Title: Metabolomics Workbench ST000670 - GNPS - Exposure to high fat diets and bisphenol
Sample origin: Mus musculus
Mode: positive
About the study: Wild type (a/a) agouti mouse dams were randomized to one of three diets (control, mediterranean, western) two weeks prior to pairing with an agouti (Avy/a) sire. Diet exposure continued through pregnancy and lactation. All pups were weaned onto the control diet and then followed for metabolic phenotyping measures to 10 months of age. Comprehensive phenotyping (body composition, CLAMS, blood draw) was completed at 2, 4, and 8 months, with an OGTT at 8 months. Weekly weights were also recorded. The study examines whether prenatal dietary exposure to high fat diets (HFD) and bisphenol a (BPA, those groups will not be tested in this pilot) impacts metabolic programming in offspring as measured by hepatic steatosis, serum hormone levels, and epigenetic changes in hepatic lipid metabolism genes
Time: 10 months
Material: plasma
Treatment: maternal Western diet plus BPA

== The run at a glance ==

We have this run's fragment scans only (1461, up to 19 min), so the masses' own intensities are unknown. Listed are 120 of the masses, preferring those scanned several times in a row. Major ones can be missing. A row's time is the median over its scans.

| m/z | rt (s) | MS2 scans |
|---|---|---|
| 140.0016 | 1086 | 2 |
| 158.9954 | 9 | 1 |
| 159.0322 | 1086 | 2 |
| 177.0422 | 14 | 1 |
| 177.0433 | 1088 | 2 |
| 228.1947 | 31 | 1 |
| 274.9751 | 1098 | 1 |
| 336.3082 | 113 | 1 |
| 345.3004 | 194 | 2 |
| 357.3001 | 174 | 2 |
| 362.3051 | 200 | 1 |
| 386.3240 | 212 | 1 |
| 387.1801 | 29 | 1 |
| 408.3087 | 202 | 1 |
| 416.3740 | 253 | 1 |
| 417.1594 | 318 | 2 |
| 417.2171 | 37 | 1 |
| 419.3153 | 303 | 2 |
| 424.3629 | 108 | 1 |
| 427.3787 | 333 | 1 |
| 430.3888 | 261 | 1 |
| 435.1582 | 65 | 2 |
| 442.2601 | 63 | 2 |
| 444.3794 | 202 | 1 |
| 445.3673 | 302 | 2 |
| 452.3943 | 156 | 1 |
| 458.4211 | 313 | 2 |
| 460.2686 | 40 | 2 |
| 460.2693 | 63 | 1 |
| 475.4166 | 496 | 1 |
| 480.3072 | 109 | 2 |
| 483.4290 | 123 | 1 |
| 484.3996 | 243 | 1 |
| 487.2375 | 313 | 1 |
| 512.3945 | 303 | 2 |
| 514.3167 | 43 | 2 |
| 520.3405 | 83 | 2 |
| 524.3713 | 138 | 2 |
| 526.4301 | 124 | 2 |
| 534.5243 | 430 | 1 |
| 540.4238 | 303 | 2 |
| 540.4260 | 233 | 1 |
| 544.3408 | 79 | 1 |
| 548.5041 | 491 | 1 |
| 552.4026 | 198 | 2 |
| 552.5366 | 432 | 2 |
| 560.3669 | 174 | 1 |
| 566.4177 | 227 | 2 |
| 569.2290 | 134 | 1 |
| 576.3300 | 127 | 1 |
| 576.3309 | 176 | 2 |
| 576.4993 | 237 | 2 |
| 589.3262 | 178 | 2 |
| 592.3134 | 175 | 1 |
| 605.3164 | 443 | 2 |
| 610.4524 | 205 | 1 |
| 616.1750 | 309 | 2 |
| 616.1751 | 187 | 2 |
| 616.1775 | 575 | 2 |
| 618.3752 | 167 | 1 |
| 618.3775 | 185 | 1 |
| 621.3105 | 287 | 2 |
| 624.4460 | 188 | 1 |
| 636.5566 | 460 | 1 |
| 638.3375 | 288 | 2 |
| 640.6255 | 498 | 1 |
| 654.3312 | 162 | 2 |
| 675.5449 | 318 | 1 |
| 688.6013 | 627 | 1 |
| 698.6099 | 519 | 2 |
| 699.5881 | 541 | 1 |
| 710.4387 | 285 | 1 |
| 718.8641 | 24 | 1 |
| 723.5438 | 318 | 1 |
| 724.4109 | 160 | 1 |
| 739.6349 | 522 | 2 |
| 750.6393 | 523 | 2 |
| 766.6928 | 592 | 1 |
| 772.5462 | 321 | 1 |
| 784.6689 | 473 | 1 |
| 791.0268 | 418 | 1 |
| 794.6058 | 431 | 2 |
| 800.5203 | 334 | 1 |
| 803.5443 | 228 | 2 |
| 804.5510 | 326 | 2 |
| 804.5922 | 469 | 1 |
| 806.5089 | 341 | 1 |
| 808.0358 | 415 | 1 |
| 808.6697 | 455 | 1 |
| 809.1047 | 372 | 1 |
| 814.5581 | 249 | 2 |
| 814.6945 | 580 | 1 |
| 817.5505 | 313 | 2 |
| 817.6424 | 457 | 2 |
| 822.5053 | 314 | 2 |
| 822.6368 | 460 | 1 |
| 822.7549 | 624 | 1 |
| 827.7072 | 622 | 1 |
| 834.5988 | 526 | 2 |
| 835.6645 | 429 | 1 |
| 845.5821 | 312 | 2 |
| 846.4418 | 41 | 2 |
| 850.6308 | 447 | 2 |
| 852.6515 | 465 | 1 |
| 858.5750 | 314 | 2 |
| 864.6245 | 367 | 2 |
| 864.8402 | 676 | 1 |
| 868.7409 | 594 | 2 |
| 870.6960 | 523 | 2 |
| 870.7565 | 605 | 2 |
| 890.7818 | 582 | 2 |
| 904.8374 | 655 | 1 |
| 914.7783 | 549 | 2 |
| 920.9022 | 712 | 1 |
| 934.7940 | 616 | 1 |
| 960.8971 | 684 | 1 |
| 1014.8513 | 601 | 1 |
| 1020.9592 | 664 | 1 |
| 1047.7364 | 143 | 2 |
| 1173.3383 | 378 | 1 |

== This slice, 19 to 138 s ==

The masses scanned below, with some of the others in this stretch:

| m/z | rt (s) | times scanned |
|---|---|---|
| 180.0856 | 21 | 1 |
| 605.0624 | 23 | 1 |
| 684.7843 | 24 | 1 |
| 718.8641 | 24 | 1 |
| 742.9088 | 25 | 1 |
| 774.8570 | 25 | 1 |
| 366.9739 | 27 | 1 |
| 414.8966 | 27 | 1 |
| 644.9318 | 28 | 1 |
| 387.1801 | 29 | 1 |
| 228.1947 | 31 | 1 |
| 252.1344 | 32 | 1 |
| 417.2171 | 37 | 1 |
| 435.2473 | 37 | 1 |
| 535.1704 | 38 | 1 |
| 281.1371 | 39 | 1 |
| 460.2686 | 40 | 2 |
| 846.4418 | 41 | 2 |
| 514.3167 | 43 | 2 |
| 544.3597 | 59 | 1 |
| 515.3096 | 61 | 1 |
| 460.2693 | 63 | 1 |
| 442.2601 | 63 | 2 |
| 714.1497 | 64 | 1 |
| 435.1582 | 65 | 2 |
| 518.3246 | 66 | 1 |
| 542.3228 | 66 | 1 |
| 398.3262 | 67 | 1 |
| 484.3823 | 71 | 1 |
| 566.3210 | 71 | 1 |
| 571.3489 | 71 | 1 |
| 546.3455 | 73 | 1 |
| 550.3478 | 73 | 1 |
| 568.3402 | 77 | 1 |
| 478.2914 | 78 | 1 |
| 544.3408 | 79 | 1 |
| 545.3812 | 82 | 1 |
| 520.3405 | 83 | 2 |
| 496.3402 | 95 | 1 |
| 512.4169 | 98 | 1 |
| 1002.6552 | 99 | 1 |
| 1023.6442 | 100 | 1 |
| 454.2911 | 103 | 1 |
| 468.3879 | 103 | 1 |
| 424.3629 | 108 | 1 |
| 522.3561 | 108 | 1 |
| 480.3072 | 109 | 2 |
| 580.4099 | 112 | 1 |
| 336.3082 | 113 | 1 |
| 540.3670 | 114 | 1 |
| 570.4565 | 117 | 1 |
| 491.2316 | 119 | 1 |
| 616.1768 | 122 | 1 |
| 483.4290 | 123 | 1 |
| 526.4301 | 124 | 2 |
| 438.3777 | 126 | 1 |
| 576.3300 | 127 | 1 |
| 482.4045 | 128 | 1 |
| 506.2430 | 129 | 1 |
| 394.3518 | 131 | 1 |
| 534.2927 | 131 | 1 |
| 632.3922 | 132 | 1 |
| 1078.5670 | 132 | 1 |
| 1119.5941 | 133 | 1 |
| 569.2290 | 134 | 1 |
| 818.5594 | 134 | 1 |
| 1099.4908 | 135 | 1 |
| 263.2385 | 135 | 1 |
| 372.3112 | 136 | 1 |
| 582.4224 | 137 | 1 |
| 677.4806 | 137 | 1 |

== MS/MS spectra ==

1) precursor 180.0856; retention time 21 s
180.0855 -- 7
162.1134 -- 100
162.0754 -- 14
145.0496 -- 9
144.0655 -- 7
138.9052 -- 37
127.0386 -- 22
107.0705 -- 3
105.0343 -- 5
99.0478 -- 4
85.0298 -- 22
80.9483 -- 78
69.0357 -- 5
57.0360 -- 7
Precursor loses H2O to 162.0754. Formula: undetermined. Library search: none.

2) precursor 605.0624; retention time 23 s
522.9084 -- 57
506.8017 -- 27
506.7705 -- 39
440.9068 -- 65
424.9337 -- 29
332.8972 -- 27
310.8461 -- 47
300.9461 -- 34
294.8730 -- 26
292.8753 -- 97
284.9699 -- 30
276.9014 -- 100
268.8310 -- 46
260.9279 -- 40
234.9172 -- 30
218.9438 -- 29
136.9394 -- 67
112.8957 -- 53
Reads as inorganic or metal-containing ion.

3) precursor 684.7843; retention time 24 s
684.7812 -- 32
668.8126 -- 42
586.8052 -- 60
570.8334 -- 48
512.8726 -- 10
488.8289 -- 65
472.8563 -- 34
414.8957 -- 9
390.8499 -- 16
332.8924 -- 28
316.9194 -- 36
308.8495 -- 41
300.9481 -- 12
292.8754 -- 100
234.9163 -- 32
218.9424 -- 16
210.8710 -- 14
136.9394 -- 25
Reads as inorganic or metal-containing ion.

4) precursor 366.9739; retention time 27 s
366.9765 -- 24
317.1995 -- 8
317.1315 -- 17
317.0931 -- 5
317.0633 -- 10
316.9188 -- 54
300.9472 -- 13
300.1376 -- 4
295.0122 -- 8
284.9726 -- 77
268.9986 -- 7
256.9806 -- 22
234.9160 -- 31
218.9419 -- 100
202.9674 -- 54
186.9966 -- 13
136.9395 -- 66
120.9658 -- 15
Reads as inorganic or metal-containing ion.

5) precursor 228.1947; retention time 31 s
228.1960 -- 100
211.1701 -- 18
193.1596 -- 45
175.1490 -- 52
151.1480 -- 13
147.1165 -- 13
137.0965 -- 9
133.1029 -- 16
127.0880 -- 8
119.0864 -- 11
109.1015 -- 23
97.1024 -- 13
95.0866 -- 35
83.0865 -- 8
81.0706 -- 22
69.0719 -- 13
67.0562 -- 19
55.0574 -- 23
Composition C13H26NO2+; not identified further. Likely class: Fatty Acyls.
Assigned peaks: m/z 81.0706 C6H9+ (C7H17NO2 lost); m/z 83.0865 C6H11+ (C7H15NO2 lost); m/z 109.1015 C8H13+ (C5H13NO2 lost); m/z 119.0864 C9H11+; m/z 147.1165 C11H15+; m/z 151.1480 C11H19+ (C2H7NO2 lost); m/z 175.1490 C13H19+ (2 H2O + NH3 lost); m/z 193.1596 C13H21O+ (H2O + NH3 lost); m/z 211.1701 C13H23O2+ (NH3 lost); m/z 228.1960 C13H26NO2+ (precursor)

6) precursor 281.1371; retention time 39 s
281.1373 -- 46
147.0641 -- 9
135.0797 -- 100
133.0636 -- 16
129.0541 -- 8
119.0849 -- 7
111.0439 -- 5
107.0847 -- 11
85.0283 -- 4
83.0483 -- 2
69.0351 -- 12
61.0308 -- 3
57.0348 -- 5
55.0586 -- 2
Composition C15H21O5+; not identified further.
Assigned peaks: m/z 107.0847 C8H11+ (C7H10O5 lost); m/z 111.0439 C6H7O2+ (C9H14O3 lost); m/z 119.0849 C9H11+ (C6H10O5 lost); m/z 129.0541 C6H9O3+ (C9H12O2 lost); m/z 135.0797 C9H11O+ (C6H10O4 lost); m/z 281.1373 C15H21O5+ (precursor)

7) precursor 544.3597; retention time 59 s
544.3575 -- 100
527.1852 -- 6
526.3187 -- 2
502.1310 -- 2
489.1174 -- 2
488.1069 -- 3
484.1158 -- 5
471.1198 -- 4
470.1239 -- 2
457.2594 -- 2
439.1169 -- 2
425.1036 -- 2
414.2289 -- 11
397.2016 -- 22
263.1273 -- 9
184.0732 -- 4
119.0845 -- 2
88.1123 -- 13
Fragments with one fitting formula: 88.1123 C5H14N+. Formula: undetermined. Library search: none.

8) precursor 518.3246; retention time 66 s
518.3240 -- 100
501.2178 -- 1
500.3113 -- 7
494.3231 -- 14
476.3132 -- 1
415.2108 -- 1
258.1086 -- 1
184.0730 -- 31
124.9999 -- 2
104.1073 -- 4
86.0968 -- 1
[M+H]+ of LPC 18:3, C26H48NO7P (rule-based lipid annotation).
Assigned peaks: m/z 104.1073 C5H14NO+; m/z 124.9999 C2H6O4P+; m/z 184.0730 C5H15NO4P+; m/z 500.3113 C26H47NO6P+ (H2O lost); m/z 518.3240 C26H49NO7P+ (precursor)

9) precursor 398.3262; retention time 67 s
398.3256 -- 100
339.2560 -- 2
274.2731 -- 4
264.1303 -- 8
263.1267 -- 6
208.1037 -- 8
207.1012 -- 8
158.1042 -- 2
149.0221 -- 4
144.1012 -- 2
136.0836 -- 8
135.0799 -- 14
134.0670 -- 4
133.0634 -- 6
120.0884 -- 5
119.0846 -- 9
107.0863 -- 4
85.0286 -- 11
[M+H]+ of CAR 16:1, C23H43NO4 (rule-based lipid annotation).
Assigned peaks: m/z 85.0286 C4H5O2+; m/z 107.0863 C8H11+; m/z 119.0846 C9H11+; m/z 135.0799 C9H11O+; m/z 144.1012 C7H14NO2+; m/z 207.1012 C12H15O3+; m/z 274.2731 C16H36NO2+ (C7H8O2 lost); m/z 398.3256 C23H44NO4+ (precursor)

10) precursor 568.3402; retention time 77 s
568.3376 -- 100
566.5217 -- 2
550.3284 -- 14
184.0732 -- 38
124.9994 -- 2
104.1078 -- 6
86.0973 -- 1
LPC 22:6, C30H50NO7P, [M+H]+; lysophosphatidylcholine by its class-specific fragments.
Assigned peaks: m/z 104.1078 C5H14NO+; m/z 124.9994 C2H6O4P+; m/z 184.0732 C5H15NO4P+; m/z 550.3284 C30H49NO6P+ (H2O lost); m/z 568.3376 C30H51NO7P+ (precursor)

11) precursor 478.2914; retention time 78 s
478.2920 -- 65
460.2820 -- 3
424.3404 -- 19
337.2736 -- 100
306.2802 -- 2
Best ion formula, uncertain: C23H45NO7P+. Likely class: Glycerophospholipids.
Assigned peaks: m/z 337.2736 C21H37O3+ (C2H8NO4P lost); m/z 478.2920 C23H45NO7P+ (precursor)

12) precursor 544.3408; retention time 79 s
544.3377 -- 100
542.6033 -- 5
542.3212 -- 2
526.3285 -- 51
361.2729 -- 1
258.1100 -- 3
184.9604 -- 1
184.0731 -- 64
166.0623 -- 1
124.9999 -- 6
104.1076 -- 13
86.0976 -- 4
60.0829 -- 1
LPC 20:4, C28H50NO7P, [M+H]+; lysophosphatidylcholine by its class-specific fragments.
Assigned peaks: m/z 104.1076 C5H14NO+; m/z 124.9999 C2H6O4P+; m/z 184.0731 C5H15NO4P+; m/z 258.1100 C8H21NO6P+; m/z 526.3285 C28H49NO6P+ (H2O lost); m/z 544.3377 C28H51NO7P+ (precursor)

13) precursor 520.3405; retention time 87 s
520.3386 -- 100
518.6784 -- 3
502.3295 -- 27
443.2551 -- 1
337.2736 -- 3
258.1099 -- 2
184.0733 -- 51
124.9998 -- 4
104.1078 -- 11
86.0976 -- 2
Lipid: LPC 18:2 (C26H50NO7P, [M+H]+).
Assigned peaks: m/z 104.1078 C5H14NO+; m/z 124.9998 C2H6O4P+; m/z 184.0733 C5H15NO4P+; m/z 337.2736 C21H37O3+ (C5H14NO4P lost); m/z 502.3295 C26H49NO6P+ (H2O lost); m/z 520.3386 C26H51NO7P+ (precursor)

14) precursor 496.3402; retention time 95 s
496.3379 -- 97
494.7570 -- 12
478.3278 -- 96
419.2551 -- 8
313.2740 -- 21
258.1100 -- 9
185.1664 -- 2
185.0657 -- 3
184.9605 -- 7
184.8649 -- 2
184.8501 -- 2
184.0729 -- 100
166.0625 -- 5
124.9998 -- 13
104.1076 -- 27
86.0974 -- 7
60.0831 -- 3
Lipid: LPC 16:0 (C24H50NO7P, [M+H]+).
Assigned peaks: m/z 86.0974 C5H12N+; m/z 104.1076 C5H14NO+; m/z 124.9998 C2H6O4P+; m/z 166.0625 C5H13NO3P+; m/z 184.0729 C5H15NO4P+; m/z 258.1100 C8H21NO6P+; m/z 313.2740 C19H37O3+ (C5H14NO4P lost); m/z 419.2551 C21H40O6P+; m/z 478.3278 C24H49NO6P+ (H2O lost); m/z 496.3379 C24H51NO7P+ (precursor)

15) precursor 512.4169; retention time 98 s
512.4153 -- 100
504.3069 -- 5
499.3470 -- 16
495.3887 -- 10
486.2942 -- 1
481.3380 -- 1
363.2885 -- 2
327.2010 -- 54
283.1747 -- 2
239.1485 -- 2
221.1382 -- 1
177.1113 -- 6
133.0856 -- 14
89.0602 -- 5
Likely formula C26H54O8 ([M+NH4]+, ion C26H58NO8+). Likely class: Organooxygen compounds.
Candidates for C26H54O8 [M+NH4]+, with the chance of each: Dodecylheptaglycol, CCCCCCCCCCCCOCCOCCOCCOCCOCCOCCOCCO 18%; CCCCCCCCCCC(C)OCCOCCOCCOCCOCCOCCOCCO (in silico) 7%; CCCCCCCC(CCCC)OCCOCCOCCOCCOCCOCCOCCO 6%; something else 69%
Assigned peaks: m/z 89.0602 C4H9O2+; m/z 133.0856 C6H13O3+; m/z 177.1113 C8H17O4+; m/z 327.2010 C14H31O8+ (C12H27N lost); m/z 495.3887 C26H55O8+ (NH3 lost); m/z 512.4153 C26H58NO8+ (precursor)

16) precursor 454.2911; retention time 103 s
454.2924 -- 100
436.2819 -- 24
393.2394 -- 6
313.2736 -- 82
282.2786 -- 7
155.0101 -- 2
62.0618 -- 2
Fragments are those of a lysophosphatidylethanolamine. Mass fits LPE 16:0, C21H44NO7P, as [M+H]+.
Assigned peaks: m/z 282.2786 C18H36NO+ (C3H9O6P lost); m/z 313.2736 C19H37O3+ (C2H8NO4P lost); m/z 393.2394 C19H38O6P+ (C2H7NO lost); m/z 436.2819 C21H43NO6P+ (H2O lost); m/z 454.2924 C21H45NO7P+ (precursor)

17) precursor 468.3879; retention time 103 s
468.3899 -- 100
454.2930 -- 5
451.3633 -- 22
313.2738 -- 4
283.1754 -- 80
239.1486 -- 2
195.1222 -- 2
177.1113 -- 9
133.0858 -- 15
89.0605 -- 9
Likely formula C24H50O7 ([M+NH4]+, ion C24H54NO7+). Likely class: Organooxygen compounds.
Candidates for C24H50O7 [M+NH4]+, with the chance of each: Hexaethylene glycol monododecyl ether, CCCCCCCCCCCCOCCOCCOCCOCCOCCOCCO 45%; CCCCCCCCCCC(C)OCCOCCOCCOCCOCCOCCO (in silico) 4%; CCCCCCCC(CCCC)OCCOCCOCCOCCOCCOCCO 3%; something else 48%
Assigned peaks: m/z 283.1754 C12H27O7+ (C12H27N lost); m/z 451.3633 C24H51O7+ (NH3 lost); m/z 468.3899 C24H54NO7+ (precursor)

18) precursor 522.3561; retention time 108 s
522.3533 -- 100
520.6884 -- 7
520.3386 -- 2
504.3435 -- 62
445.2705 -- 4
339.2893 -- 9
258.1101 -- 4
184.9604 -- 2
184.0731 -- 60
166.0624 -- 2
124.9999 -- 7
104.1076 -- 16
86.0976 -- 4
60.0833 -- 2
Level 3: LPC 18:1 | C26H52NO7P | [M+H]+. Double-bond position and branching are not determined.
Assigned peaks: m/z 104.1076 C5H14NO+; m/z 124.9999 C2H6O4P+; m/z 184.0731 C5H15NO4P+; m/z 258.1101 C8H21NO6P+; m/z 339.2893 C21H39O3+ (C5H14NO4P lost); m/z 445.2705 C23H42O6P+; m/z 504.3435 C26H51NO6P+ (H2O lost); m/z 522.3533 C26H53NO7P+ (precursor)

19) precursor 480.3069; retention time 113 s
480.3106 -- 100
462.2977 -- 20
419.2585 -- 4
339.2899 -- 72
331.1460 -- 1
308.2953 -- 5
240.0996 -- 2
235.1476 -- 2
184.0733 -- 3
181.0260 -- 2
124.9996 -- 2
Fragments are those of a lysophosphatidylethanolamine. Mass fits LPE 18:1, C23H46NO7P, as [M+H]+. The chain is known only by its carbons and double bonds.
Assigned peaks: m/z 308.2953 C20H38NO+ (C3H9O6P lost); m/z 339.2899 C21H39O3+ (C2H8NO4P lost); m/z 419.2585 C21H40O6P+ (C2H7NO lost); m/z 462.2977 C23H45NO6P+ (H2O lost); m/z 480.3106 C23H47NO7P+ (precursor)

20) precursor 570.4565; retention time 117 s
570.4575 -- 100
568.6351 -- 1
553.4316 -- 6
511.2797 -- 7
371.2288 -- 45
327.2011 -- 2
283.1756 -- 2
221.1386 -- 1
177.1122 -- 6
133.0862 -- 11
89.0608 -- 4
Likely formula C29H60O9 ([M+NH4]+, ion C29H64NO9+). Likely class: Organooxygen compounds.
Candidates for C29H60O9 [M+NH4]+, with the chance of each: CCCCCCCCCCCC(C)OCCOCCOCCOCCOCCOCCOCCOCCO 23%; CCCCCCCCCCCCCOCCOCCOCCOCCOCCOCCOCCOCCO 6%; CCCCCCC(CCCCCC)OCCOCCOCCOCCOCCOCCOCCOCCO (in silico) 3%; something else 68%
Assigned peaks: m/z 133.0862 C6H13O3+; m/z 177.1122 C8H17O4+; m/z 327.2011 C14H31O8+; m/z 371.2288 C16H35O9+ (C13H29N lost); m/z 553.4316 C29H61O9+ (NH3 lost); m/z 570.4575 C29H64NO9+ (precursor)

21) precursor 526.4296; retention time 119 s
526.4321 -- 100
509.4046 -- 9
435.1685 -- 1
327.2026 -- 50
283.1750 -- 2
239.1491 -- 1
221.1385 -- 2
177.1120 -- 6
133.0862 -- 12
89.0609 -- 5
Composition C27H60NO8+; not identified further. Likely class: Organooxygen compounds.
Assigned peaks: m/z 327.2026 C14H31O8+ (C13H29N lost); m/z 509.4046 C27H57O8+ (NH3 lost); m/z 526.4321 C27H60NO8+ (precursor)

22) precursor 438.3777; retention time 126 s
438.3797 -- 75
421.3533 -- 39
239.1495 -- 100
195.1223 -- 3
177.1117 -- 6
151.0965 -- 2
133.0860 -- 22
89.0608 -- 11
Likely formula C23H48O6 ([M+NH4]+, ion C23H52NO6+). Likely class: Organooxygen compounds.
Candidates for C23H48O6 [M+NH4]+, with the chance of each: 2-[2-[2-[2-(2-tridecoxyethoxy)ethoxy]ethoxy]ethoxy]ethanol, CCCCCCCCCCCCCOCCOCCOCCOCCOCCO 20%; CCCCCCCCCCCC(C)OCCOCCOCCOCCOCCO (in silico) 8%; CC(C)CC(C)CCCC(C)CCOCCOCCOCCOCCOCCO 3%; something else 69%
Assigned peaks: m/z 239.1495 C10H23O6+ (C13H29N lost); m/z 421.3533 C23H49O6+ (NH3 lost); m/z 438.3797 C23H52NO6+ (precursor)

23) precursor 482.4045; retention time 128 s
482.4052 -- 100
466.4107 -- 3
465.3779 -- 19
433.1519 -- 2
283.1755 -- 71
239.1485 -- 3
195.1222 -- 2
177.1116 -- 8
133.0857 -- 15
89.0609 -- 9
Likely formula C25H52O7 ([M+NH4]+, ion C25H56NO7+). Likely class: Organooxygen compounds.
Candidates for C25H52O7 [M+NH4]+, with the chance of each: CCCCCCCCCCCCCOCCOCCOCCOCCOCCOCCO 22%; CCCCCCCCCCCC(C)OCCOCCOCCOCCOCCOCCO (in silico) 10%; something else 68%
Assigned peaks: m/z 283.1755 C12H27O7+ (C13H29N lost); m/z 465.3779 C25H53O7+ (NH3 lost); m/z 482.4052 C25H56NO7+ (precursor)

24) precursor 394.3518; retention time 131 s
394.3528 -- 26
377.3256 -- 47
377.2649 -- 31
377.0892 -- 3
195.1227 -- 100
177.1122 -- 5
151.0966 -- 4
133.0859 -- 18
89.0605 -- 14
Likely formula C21H44O5 ([M+NH4]+, ion C21H48NO5+). Likely class: Organooxygen compounds.
Candidates for C21H44O5 [M+NH4]+, with the chance of each: 2-[2-[2-(2-tridecoxyethoxy)ethoxy]ethoxy]ethanol, CCCCCCCCCCCCCOCCOCCOCCOCCO 26%; 2-[2-[2-[2-(11-methyldodecoxy)ethoxy]ethoxy]ethoxy]ethanol, CC(C)CCCCCCCCCCOCCOCCOCCOCCO 3%; something else 71%
Assigned peaks: m/z 151.0966 C6H15O4+; m/z 195.1227 C8H19O5+ (C13H29N lost); m/z 377.3256 C21H45O5+ (NH3 lost); m/z 394.3528 C21H48NO5+ (precursor)

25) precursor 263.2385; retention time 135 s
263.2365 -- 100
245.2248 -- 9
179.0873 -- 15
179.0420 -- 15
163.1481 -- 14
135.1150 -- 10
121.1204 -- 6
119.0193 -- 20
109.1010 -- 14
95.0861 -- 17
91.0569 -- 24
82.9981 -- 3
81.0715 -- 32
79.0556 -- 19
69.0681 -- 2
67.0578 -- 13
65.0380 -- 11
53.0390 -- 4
Composition C18H31O+; not identified further.

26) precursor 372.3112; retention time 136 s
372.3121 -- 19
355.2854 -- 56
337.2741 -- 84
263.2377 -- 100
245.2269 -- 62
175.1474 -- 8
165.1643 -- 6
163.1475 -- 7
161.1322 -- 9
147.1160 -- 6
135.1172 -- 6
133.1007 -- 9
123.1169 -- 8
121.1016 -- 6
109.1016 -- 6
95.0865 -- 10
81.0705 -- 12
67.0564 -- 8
Composition C21H42NO4+; not identified further. Likely class: Fatty Acyls.
Assigned peaks: m/z 81.0705 C6H9+; m/z 95.0865 C7H11+; m/z 109.1016 C8H13+; m/z 121.1016 C9H13+; m/z 123.1169 C9H15+; m/z 133.1007 C10H13+; m/z 135.1172 C10H15+; m/z 147.1160 C11H15+; m/z 161.1322 C12H17+; m/z 163.1475 C12H19+; m/z 165.1643 C12H21+; m/z 175.1474 C13H19+; m/z 245.2269 C18H29+; m/z 263.2377 C18H31O+; m/z 337.2741 C21H37O3+ (H2O + NH3 lost); m/z 355.2854 C21H39O4+ (NH3 lost); m/z 372.3121 C21H42NO4+ (precursor)

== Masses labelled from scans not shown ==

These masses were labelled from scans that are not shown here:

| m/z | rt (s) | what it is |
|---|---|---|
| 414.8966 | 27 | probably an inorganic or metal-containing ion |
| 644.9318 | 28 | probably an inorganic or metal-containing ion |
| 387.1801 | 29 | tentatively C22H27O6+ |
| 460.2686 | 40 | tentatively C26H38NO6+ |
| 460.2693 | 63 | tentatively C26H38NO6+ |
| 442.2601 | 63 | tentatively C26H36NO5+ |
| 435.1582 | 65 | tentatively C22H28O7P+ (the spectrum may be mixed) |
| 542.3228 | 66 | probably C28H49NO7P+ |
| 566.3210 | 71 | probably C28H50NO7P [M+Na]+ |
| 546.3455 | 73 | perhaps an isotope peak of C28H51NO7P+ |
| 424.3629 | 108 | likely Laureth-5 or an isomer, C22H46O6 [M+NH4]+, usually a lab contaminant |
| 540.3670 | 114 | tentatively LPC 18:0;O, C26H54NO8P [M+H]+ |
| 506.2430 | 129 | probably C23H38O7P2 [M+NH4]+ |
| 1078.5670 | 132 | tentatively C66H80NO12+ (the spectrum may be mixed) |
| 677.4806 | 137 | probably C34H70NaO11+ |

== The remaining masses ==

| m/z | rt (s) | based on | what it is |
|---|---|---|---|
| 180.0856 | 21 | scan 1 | no label |
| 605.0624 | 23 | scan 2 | probably an inorganic or metal-containing ion |
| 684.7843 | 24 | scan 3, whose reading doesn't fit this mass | no label |
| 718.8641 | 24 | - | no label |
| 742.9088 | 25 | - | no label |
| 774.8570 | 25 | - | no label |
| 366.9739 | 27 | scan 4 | probably an inorganic or metal-containing ion |
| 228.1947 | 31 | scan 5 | C13H26NO2+ |
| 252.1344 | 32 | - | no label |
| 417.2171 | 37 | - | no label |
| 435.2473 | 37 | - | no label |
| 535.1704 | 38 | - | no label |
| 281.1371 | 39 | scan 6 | C15H21O5+ |
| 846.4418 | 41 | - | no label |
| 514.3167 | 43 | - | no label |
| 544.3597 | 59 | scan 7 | no label |
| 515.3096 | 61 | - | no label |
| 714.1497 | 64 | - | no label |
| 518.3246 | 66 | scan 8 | LPC 18:3, C26H48NO7P [M+H]+ |
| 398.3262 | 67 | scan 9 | CAR 16:1, C23H43NO4 [M+H]+ |
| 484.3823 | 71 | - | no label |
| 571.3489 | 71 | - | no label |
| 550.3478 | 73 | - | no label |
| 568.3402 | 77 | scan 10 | LPC 22:6, C30H50NO7P [M+H]+ |
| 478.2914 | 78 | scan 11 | tentatively C23H45NO7P+ |
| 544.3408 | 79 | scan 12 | LPC 20:4, C28H50NO7P [M+H]+ |
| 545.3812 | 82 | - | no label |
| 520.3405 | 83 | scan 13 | LPC 18:2, C26H50NO7P [M+H]+ |
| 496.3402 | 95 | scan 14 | LPC 16:0, C24H50NO7P [M+H]+ |
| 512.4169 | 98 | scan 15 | probably C26H54O8 [M+NH4]+, in a PEG-type series, so probably a contaminant |
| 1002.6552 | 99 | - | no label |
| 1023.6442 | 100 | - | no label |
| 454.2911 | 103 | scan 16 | LPE 16:0, C21H44NO7P [M+H]+ |
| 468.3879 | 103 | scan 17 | probably C24H50O7 [M+NH4]+, in a PEG-type series, so probably a contaminant |
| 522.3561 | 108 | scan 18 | LPC 18:1, C26H52NO7P [M+H]+ |
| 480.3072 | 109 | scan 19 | LPE 18:1, C23H46NO7P [M+H]+ |
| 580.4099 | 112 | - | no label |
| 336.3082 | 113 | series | probably a PEG-type polymer or detergent, in a series with steps of C2H4O |
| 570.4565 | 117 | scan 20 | probably C29H60O9 [M+NH4]+, in a PEG-type series, so probably a contaminant |
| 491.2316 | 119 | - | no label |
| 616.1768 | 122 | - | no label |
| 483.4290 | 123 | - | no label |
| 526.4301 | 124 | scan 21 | C27H60NO8+, in a PEG-type series, so probably a contaminant |
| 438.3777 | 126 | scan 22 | probably C23H48O6 [M+NH4]+, in a PEG-type series, so probably a contaminant |
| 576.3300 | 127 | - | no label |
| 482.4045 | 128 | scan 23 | probably C25H52O7 [M+NH4]+, in a PEG-type series, so probably a contaminant |
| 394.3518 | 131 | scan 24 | probably C21H44O5 [M+NH4]+, in a PEG-type series, so probably a contaminant |
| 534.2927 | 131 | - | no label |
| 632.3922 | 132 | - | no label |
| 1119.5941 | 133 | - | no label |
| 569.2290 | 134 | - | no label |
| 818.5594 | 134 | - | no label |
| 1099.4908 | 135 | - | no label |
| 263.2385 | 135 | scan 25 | probably C18H31O+ |
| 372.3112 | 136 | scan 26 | C21H42NO4+ |
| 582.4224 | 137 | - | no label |